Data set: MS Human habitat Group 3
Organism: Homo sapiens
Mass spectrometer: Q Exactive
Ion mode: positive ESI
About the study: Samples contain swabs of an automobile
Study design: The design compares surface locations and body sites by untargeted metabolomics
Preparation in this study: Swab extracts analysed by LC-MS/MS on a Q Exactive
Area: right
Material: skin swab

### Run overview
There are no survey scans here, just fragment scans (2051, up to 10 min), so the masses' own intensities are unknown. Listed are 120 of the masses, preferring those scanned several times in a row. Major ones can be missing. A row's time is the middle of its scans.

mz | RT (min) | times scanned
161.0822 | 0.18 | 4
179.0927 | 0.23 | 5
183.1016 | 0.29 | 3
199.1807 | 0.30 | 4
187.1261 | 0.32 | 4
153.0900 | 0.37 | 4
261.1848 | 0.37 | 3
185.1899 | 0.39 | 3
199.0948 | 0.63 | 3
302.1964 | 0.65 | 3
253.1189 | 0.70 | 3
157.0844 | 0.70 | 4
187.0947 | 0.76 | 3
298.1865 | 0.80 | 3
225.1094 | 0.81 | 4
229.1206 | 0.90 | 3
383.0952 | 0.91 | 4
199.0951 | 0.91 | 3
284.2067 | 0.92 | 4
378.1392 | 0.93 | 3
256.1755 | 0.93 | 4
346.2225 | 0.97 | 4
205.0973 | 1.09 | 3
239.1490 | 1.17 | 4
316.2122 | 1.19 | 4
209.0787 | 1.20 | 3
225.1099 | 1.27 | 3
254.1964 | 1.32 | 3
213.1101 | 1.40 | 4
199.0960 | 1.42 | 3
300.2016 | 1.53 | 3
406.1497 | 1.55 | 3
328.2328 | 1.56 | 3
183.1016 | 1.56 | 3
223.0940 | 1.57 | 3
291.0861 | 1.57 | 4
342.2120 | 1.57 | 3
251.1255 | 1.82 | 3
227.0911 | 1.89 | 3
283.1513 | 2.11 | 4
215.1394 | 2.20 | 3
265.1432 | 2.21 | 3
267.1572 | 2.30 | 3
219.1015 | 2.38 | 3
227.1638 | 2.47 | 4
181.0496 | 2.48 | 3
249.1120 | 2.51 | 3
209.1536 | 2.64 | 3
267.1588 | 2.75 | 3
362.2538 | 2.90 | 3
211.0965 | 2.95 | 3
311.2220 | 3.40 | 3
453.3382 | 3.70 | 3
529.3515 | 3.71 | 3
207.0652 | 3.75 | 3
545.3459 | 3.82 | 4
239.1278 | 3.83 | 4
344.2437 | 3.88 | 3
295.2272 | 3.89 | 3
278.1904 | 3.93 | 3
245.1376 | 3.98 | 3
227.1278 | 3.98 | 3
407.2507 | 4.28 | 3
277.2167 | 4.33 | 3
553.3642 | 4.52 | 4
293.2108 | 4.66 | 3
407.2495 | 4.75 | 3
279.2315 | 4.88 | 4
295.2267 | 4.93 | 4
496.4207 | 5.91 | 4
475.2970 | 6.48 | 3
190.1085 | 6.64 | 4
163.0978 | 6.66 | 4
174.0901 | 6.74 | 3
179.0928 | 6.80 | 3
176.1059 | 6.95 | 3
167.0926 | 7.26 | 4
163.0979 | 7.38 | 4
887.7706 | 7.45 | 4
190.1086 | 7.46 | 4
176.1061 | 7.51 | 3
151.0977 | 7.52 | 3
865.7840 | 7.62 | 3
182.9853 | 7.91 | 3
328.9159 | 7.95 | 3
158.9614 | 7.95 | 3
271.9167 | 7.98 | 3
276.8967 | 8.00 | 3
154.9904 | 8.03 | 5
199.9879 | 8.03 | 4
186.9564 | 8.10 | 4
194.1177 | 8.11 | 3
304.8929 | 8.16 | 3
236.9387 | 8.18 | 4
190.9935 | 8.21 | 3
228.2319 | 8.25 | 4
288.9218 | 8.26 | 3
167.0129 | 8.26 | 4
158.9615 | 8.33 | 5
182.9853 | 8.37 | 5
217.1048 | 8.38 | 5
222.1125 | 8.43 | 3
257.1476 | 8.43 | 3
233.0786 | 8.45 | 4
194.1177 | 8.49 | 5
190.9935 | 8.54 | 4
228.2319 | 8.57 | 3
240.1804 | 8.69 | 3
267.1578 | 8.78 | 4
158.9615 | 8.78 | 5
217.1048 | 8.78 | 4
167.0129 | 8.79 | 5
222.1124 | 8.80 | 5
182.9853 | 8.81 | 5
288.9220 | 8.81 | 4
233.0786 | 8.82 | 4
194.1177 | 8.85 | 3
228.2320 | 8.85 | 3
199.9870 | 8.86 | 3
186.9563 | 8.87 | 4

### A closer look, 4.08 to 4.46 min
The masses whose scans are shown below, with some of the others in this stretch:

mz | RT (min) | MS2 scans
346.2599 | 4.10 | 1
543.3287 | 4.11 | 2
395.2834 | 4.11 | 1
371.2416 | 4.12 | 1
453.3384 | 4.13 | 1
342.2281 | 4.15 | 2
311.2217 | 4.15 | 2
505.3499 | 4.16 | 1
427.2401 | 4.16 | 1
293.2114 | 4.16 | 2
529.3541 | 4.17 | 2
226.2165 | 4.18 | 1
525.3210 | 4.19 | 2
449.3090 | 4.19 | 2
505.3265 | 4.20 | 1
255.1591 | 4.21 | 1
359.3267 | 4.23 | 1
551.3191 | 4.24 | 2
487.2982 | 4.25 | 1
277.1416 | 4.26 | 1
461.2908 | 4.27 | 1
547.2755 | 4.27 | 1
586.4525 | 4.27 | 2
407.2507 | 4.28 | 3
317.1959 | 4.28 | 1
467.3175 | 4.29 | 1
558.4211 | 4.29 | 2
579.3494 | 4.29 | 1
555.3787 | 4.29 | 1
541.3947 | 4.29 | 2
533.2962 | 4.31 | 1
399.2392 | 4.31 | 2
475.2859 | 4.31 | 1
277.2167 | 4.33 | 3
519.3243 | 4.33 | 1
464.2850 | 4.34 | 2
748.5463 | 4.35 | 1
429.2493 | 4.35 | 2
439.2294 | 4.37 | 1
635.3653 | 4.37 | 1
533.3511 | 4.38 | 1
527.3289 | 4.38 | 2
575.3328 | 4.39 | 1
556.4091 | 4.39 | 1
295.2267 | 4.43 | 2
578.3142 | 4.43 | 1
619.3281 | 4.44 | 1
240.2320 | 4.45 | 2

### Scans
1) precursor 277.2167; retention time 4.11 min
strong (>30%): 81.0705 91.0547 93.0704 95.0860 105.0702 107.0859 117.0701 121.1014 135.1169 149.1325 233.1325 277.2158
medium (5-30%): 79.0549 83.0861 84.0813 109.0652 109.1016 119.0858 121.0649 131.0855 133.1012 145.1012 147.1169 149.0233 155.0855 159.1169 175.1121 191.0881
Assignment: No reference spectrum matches. Formula: undetermined. Low-mass fragments fit 159.1169 C12H15+, 149.1325 C11H17+, 147.1169 C11H15+, 145.1012 C11H13+, 135.1169 C10H15+, 131.0855 C10H11+, 121.1014 C9H13+, 121.0649 C8H9O+, 119.0858 C9H11+, 117.0701 C9H9+, 109.1016 C8H13+, 109.0652 C7H9O+, 107.0859 C8H11+, 105.0702 C8H9+, 95.0860 C7H11+, 93.0704 C7H9+, 91.0547 C7H7+, 84.0813 C5H10N+, 83.0861 C6H11+, 81.0705 C6H9+, 79.0549 C6H7+.

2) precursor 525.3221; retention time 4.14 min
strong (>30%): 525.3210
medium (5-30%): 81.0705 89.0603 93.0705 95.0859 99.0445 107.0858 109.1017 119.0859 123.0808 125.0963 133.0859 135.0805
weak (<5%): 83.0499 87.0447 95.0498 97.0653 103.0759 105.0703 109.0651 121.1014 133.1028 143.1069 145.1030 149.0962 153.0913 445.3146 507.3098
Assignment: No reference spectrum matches. Candidate ion formulas, none certain: C29H49O6S+ 0.08. Low-mass fragments fit 149.0962 C10H13O+, 143.1069 C8H15O2+, 135.0805 C9H11O+, 121.1014 C9H13+, 119.0859 C9H11+, 109.1017 C8H13+, 109.0651 C7H9O+, 107.0858 C8H11+, 105.0703 C8H9+, 103.0759 C5H11O2+, 99.0445 C5H7O2+, 97.0653 C6H9O+, 95.0859 C7H11+, 95.0498 C6H7O+, 93.0705 C7H9+, 89.0603 C4H9O2+, 87.0447 C4H7O2+, 83.0499 C5H7O+, 81.0705 C6H9+.

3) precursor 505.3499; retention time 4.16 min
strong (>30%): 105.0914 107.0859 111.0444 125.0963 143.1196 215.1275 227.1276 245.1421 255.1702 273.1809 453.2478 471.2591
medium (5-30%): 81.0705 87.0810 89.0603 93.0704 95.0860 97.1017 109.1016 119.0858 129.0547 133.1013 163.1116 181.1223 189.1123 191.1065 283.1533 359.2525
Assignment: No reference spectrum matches. Formula: undetermined. Low-mass fragments fit 129.0547 C6H9O3+, 119.0858 C9H11+, 111.0444 C6H7O2+, 109.1016 C8H13+, 107.0859 C8H11+, 105.0914 C5H13O2+, 97.1017 C7H13+, 95.0860 C7H11+, 93.0704 C7H9+, 89.0603 C4H9O2+, 87.0810 C5H11O+, 81.0705 C6H9+.

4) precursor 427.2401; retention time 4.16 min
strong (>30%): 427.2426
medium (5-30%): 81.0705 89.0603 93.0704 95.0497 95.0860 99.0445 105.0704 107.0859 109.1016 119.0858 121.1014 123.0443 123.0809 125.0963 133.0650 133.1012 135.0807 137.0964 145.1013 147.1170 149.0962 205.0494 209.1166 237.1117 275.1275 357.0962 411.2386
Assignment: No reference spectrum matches. Formula: undetermined. Low-mass fragments fit 149.0962 C10H13O+, 147.1170 C11H15+, 145.1013 C11H13+, 137.0964 C9H13O+, 135.0807 C9H11O+, 123.0443 C7H7O2+, 121.1014 C9H13+, 119.0858 C9H11+, 109.1016 C8H13+, 107.0859 C8H11+, 105.0704 C8H9+, 99.0445 C5H7O2+, 95.0860 C7H11+, 95.0497 C6H7O+, 93.0704 C7H9+, 89.0603 C4H9O2+, 81.0705 C6H9+.

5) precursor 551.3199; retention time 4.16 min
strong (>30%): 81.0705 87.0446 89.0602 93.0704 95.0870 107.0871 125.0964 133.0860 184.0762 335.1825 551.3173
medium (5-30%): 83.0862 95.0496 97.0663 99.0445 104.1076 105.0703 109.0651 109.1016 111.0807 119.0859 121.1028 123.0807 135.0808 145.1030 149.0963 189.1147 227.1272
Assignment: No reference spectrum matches. Formula: undetermined. Low-mass fragments fit 149.0963 C10H13O+, 135.0808 C9H11O+, 119.0859 C9H11+, 111.0807 C7H11O+, 109.1016 C8H13+, 109.0651 C7H9O+, 105.0703 C8H9+, 104.1076 C5H14NO+, 99.0445 C5H7O2+, 95.0496 C6H7O+, 93.0704 C7H9+, 89.0602 C4H9O2+, 87.0446 C4H7O2+, 83.0862 C6H11+, 81.0705 C6H9+.

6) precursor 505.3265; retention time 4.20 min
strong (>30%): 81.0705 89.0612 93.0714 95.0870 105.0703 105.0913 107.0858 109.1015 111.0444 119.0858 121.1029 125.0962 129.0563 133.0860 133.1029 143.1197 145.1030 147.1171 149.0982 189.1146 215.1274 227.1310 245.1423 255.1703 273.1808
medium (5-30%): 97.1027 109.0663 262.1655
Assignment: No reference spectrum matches. Formula: undetermined. Low-mass fragments fit 147.1171 C11H15+, 119.0858 C9H11+, 111.0444 C6H7O2+, 109.1015 C8H13+, 107.0858 C8H11+, 105.0913 C5H13O2+, 105.0703 C8H9+, 81.0705 C6H9+.

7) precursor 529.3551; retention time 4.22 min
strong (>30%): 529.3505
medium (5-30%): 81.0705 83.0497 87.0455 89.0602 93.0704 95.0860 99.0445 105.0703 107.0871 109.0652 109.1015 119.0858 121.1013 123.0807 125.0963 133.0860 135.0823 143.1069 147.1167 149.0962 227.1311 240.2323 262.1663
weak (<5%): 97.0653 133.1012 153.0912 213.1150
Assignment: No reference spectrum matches. Formula: undetermined. Low-mass fragments fit 149.0962 C10H13O+, 147.1167 C11H15+, 143.1069 C8H15O2+, 121.1013 C9H13+, 119.0858 C9H11+, 109.1015 C8H13+, 109.0652 C7H9O+, 105.0703 C8H9+, 99.0445 C5H7O2+, 97.0653 C6H9O+, 95.0860 C7H11+, 93.0704 C7H9+, 89.0602 C4H9O2+, 83.0497 C5H7O+, 81.0705 C6H9+.

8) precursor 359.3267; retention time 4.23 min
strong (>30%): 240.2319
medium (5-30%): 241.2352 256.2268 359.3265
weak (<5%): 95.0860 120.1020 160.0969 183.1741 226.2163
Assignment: [M]+ of C20H43N2O3; probably CCCCCCCCCCCC(=O)NCCC[N+](C)(C)CC(O)CO or a near isomer. Likely class: Fatty Acyls.
Peaks: 226.2163 C14H28NO+; 240.2319 C15H30NO+; 256.2268 C15H30NO2+; 359.3265 C20H43N2O3+ (precursor)

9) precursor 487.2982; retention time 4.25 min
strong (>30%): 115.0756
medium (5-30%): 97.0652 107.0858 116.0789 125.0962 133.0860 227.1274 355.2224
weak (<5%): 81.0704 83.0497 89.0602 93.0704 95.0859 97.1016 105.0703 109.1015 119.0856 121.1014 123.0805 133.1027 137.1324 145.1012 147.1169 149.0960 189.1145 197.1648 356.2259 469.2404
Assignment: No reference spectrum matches. Formula: undetermined. Low-mass fragments fit 115.0756 C6H11O2+, 107.0858 C8H11+, 97.0652 C6H9O+.

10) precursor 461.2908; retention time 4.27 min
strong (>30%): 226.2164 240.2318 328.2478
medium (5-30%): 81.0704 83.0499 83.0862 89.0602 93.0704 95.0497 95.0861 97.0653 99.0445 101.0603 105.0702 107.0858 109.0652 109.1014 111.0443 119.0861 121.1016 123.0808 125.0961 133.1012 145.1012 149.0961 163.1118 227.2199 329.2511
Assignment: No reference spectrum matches. Formula: undetermined. Low-mass fragments fit 145.1012 C11H13+, 121.1016 C9H13+, 119.0861 C9H11+, 111.0443 C6H7O2+, 109.1014 C8H13+, 109.0652 C7H9O+, 107.0858 C8H11+, 105.0702 C8H9+, 101.0603 C5H9O2+, 99.0445 C5H7O2+, 97.0653 C6H9O+, 95.0861 C7H11+, 95.0497 C6H7O+, 93.0704 C7H9+, 89.0602 C4H9O2+, 83.0862 C6H11+, 83.0499 C5H7O+, 81.0704 C6H9+.

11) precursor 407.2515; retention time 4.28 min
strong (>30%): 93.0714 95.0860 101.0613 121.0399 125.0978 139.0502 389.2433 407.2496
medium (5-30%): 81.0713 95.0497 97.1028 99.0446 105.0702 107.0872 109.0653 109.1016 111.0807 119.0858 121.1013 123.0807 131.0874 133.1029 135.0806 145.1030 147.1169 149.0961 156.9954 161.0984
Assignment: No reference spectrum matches. Formula: undetermined. Low-mass fragments fit 147.1169 C11H15+, 139.0502 C6H7N2O2+, 135.0806 C9H11O+, 121.1013 C9H13+, 119.0858 C9H11+, 111.0807 C7H11O+, 109.1016 C8H13+, 109.0653 C7H9O+, 105.0702 C8H9+, 99.0446 C5H7O2+, 95.0860 C7H11+, 95.0497 C6H7O+.

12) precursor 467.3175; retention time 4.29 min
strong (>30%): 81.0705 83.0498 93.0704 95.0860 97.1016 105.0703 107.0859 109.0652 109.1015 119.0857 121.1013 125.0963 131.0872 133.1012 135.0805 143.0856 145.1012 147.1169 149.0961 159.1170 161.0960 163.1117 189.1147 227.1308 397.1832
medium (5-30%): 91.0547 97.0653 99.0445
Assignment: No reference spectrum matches. Candidate ion formulas, none certain: C30H43O4+ 0.58. If right, neutral C30H42O4, [M+H]+. Under C30H43O4+: peaks explained: 163.1117 C11H15O+, 161.0960 C11H13O+, 159.1170 C12H15+, 149.0961 C10H13O+, 147.1169 C11H15+, 145.1012 C11H13+, 143.0856 C11H11+, 135.0805 C9H11O+, 121.1013 C9H13+, 119.0857 C9H11+, 109.1015 C8H13+, 109.0652 C7H9O+, 107.0859 C8H11+, 105.0703 C8H9+, 99.0445 C5H7O2+, 97.1016 C7H13+, 97.0653 C6H9O+, 95.0860 C7H11+, 93.0704 C7H9+, 91.0547 C7H7+, 83.0498 C5H7O+, 81.0705 C6H9+.

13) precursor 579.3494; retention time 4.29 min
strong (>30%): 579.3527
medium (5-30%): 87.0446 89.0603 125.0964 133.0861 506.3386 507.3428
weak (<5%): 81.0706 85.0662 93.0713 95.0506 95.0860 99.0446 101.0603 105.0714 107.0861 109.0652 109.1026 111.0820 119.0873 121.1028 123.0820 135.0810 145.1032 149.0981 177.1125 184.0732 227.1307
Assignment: Ion formula probably C30H52NaO9+. This ion alone may not settle the call.

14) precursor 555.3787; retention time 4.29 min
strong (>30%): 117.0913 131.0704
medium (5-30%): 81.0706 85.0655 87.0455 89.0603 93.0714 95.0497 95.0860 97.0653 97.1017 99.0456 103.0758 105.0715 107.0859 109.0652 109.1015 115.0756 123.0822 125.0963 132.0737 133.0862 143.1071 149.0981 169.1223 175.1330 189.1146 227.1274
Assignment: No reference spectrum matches. Formula: undetermined. Low-mass fragments fit 143.1071 C8H15O2+, 131.0704 C6H11O3+, 117.0913 C6H13O2+, 115.0756 C6H11O2+, 109.1015 C8H13+, 109.0652 C7H9O+, 107.0859 C8H11+, 103.0758 C5H11O2+, 97.1017 C7H13+, 97.0653 C6H9O+, 95.0860 C7H11+, 95.0497 C6H7O+, 89.0603 C4H9O2+, 85.0655 C5H9O+, 81.0706 C6H9+.

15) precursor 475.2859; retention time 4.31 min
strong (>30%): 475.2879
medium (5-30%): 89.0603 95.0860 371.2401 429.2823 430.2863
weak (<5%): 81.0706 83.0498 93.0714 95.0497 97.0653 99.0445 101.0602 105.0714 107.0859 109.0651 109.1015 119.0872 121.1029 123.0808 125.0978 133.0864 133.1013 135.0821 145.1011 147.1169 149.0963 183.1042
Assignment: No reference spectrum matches. Formula: undetermined. Losses from the precursor: CH2O2 to 429.2823. Low-mass fragments fit 149.0963 C10H13O+, 147.1169 C11H15+, 145.1011 C11H13+, 109.1015 C8H13+, 109.0651 C7H9O+, 107.0859 C8H11+, 101.0602 C5H9O2+, 99.0445 C5H7O2+, 97.0653 C6H9O+, 95.0860 C7H11+, 95.0497 C6H7O+, 89.0603 C4H9O2+, 83.0498 C5H7O+, 81.0706 C6H9+.

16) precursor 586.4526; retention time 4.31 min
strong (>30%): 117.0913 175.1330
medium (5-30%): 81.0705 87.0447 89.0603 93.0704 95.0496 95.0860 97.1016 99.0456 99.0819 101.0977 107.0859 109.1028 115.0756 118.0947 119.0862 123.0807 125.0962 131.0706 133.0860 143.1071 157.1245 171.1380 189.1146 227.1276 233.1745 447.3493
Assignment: Ion C29H64NO10+, likely [M+NH4]+ of C29H60O10; structure open. This scan alone may not settle the call.
Peaks: 81.0705 C6H9+; 87.0447 C4H7O2+; 89.0603 C4H9O2+; 93.0704 C7H9+; 95.0496 C6H7O+; 95.0860 C7H11+; 97.1016 C7H13+; 107.0859 C8H11+; 115.0756 C6H11O2+; 117.0913 C6H13O2+; 119.0862 C9H11+; 131.0706 C6H11O3+; 143.1071 C8H15O2+; 171.1380 C10H19O2+; 175.1330 C9H19O3+; 227.1276 C12H19O4+; 233.1745 C12H25O4+

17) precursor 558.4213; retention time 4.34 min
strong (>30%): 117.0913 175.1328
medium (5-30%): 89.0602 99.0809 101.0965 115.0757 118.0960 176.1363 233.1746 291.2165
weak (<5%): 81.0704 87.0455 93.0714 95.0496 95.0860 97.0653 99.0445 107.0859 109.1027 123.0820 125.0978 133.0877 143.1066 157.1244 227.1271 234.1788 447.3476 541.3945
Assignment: [M+NH4]+ of C27H56O10; best candidate, uncertain: PPG (9), CC(O)COC(C)COC(C)COC(C)COC(C)COC(C)COC(C)COC(C)COC(C)CO. Likely class: Organooxygen compounds.
Peaks: 89.0602 C4H9O2+; 97.0653 C6H9O+; 99.0809 C6H11O+; 101.0965 C6H13O+; 115.0757 C6H11O2+; 117.0913 C6H13O2+; 175.1328 C9H19O3+; 233.1746 C12H25O4+; 291.2165 C15H31O5+; 541.3945 C27H57O10+ loss of NH3
Ranked candidates for C27H56O10 [M+NH4]+: PPG (9), CC(O)COC(C)COC(C)COC(C)COC(C)COC(C)COC(C)COC(C)COC(C)CO, p=0.65; not listed, p=0.35

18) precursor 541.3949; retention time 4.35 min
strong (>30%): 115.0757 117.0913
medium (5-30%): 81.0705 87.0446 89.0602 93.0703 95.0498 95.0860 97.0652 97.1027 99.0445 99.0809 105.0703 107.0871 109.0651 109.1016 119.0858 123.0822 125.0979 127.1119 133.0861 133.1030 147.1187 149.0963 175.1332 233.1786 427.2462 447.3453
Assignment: Appears at about the same time as scan 17, and together they fit one molecule, C27H56O10, as [M+NH4]+ there and [M+H]+ here. [M+H]+ of C27H56O10; a weak lead is PPG (9), CC(O)COC(C)COC(C)COC(C)COC(C)COC(C)COC(C)COC(C)COC(C)CO or something close to it.
Peaks: 81.0705 C6H9+; 87.0446 C4H7O2+; 89.0602 C4H9O2+; 93.0703 C7H9+; 95.0498 C6H7O+; 95.0860 C7H11+; 97.0652 C6H9O+; 99.0445 C5H7O2+; 99.0809 C6H11O+; 105.0703 C8H9+; 109.0651 C7H9O+; 109.1016 C8H13+; 115.0757 C6H11O2+; 117.0913 C6H13O2+; 119.0858 C9H11+; 127.1119 C8H15O+; 149.0963 C10H13O+; 175.1332 C9H19O3+
Ranked candidates for C27H56O10 [M+H]+: PPG (9), CC(O)COC(C)COC(C)COC(C)COC(C)COC(C)COC(C)COC(C)COC(C)CO, p=0.32; not listed, p=0.68

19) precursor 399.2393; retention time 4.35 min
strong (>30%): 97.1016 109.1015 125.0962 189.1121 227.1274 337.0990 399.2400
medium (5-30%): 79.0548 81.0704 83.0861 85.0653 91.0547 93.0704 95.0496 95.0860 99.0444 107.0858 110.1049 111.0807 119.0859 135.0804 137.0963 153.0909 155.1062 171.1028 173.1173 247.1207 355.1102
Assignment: Ion C21H35O7+, likely [M+H]+ of C21H34O7; structure open.
Peaks: 79.0548 C6H7+; 81.0704 C6H9+; 83.0861 C6H11+; 85.0653 C5H9O+; 91.0547 C7H7+; 93.0704 C7H9+; 95.0496 C6H7O+; 95.0860 C7H11+; 97.1016 C7H13+; 99.0444 C5H7O2+; 107.0858 C8H11+; 109.1015 C8H13+; 111.0807 C7H11O+; 119.0859 C9H11+; 135.0804 C9H11O+; 137.0963 C9H13O+; 153.0909 C9H13O2+; 155.1062 C9H15O2+; 171.1028 C9H15O3+; 173.1173 C9H17O3+; 189.1121 C9H17O4+; 227.1274 C12H19O4+; 399.2400 C21H35O7+ (precursor)

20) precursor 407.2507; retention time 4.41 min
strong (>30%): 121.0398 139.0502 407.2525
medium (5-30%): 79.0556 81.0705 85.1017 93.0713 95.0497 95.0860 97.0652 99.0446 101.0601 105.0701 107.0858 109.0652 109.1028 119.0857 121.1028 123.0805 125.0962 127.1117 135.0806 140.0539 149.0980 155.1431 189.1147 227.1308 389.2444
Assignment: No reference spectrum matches. Formula: undetermined. Low-mass fragments fit 139.0502 C6H7N2O2+, 135.0806 C9H11O+, 119.0857 C9H11+, 109.0652 C7H9O+, 107.0858 C8H11+, 105.0701 C8H9+, 101.0601 C5H9O2+, 99.0446 C5H7O2+, 97.0652 C6H9O+, 95.0860 C7H11+, 95.0497 C6H7O+, 85.1017 C6H13+, 81.0705 C6H9+.

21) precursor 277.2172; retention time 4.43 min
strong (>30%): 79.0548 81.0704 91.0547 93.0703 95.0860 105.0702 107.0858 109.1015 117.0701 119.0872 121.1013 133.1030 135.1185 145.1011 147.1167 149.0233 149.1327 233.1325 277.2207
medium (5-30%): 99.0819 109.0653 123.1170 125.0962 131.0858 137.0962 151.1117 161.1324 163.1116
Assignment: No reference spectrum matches. Candidate ion formulas, none certain: C18H29O2+ 0.61. Under C18H29O2+: fragment formulas: 163.1116 C11H15O+, 161.1324 C12H17+, 151.1117 C10H15O+, 149.1327 C11H17+, 147.1167 C11H15+, 145.1011 C11H13+, 137.0962 C9H13O+, 131.0858 C10H11+, 123.1170 C9H15+, 121.1013 C9H13+, 117.0701 C9H9+, 109.1015 C8H13+, 109.0653 C7H9O+, 107.0858 C8H11+, 105.0702 C8H9+, 95.0860 C7H11+, 93.0703 C7H9+, 91.0547 C7H7+, 81.0704 C6H9+, 79.0548 C6H7+.

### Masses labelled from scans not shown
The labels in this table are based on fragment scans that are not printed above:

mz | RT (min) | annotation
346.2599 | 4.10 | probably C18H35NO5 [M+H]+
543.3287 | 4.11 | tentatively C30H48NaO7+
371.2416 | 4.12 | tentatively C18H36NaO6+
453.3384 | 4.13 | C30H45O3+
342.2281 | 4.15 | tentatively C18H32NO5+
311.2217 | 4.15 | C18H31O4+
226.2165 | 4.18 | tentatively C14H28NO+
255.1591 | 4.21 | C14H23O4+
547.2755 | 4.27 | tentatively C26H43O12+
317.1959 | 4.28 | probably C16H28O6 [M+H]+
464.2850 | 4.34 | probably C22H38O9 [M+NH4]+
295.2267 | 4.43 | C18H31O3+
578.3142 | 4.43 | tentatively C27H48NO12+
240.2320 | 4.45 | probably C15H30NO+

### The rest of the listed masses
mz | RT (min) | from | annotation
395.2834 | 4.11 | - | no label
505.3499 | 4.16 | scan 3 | no label
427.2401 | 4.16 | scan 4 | no label
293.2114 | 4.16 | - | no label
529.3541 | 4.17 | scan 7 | no label
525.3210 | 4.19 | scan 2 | no label
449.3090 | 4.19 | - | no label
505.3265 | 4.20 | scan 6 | no label
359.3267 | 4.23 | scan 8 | likely CCCCCCCCCCCC(=O)NCCC[N+](C)(C)CC(O)CO or an isomer, C20H43N2O3 [M]+, usually a lab contaminant
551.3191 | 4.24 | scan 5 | no label
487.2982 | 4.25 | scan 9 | no label
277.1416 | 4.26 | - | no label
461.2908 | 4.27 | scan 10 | no label
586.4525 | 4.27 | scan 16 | probably C29H60O10 [M+NH4]+
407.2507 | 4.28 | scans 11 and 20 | no label
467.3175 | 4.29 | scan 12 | no label
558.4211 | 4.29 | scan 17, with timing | probably [M+NH4]+ of the molecule that gives 541.3947 (tentatively PPG (9) or an isomer), usually a lab contaminant
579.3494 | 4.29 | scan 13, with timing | tentatively C30H52NaO9+, though it may just be [M+K]+ of the molecule that gives 541.3947 (tentatively PPG (9) or an isomer), usually a lab contaminant
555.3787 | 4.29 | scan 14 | no label
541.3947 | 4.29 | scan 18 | tentatively PPG (9) or an isomer, C27H56O10 [M+H]+, usually a lab contaminant
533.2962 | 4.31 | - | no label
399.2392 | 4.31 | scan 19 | probably C21H34O7 [M+H]+
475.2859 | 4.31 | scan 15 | no label
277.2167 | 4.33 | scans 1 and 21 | no label
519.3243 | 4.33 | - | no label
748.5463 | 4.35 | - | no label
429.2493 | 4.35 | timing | probably [M+H-H2O]+ of the molecule that gives 464.2850 (C22H38O9)
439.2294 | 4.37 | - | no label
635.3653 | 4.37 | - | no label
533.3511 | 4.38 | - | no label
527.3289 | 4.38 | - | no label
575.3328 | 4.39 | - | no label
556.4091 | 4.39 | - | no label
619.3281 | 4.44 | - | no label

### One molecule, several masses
- At 4.29 min, 2 masses probably come from one molecule, tentatively PPG (9) or an isomer (C27H56O10), usually a lab contaminant: 541.3947 [M+H]+ and 558.4211 [M+NH4]+.
- At 4.34 min, 2 masses probably come from one molecule, C22H38O9: 464.2850 [M+NH4]+ and 429.2493 [M+H-H2O]+.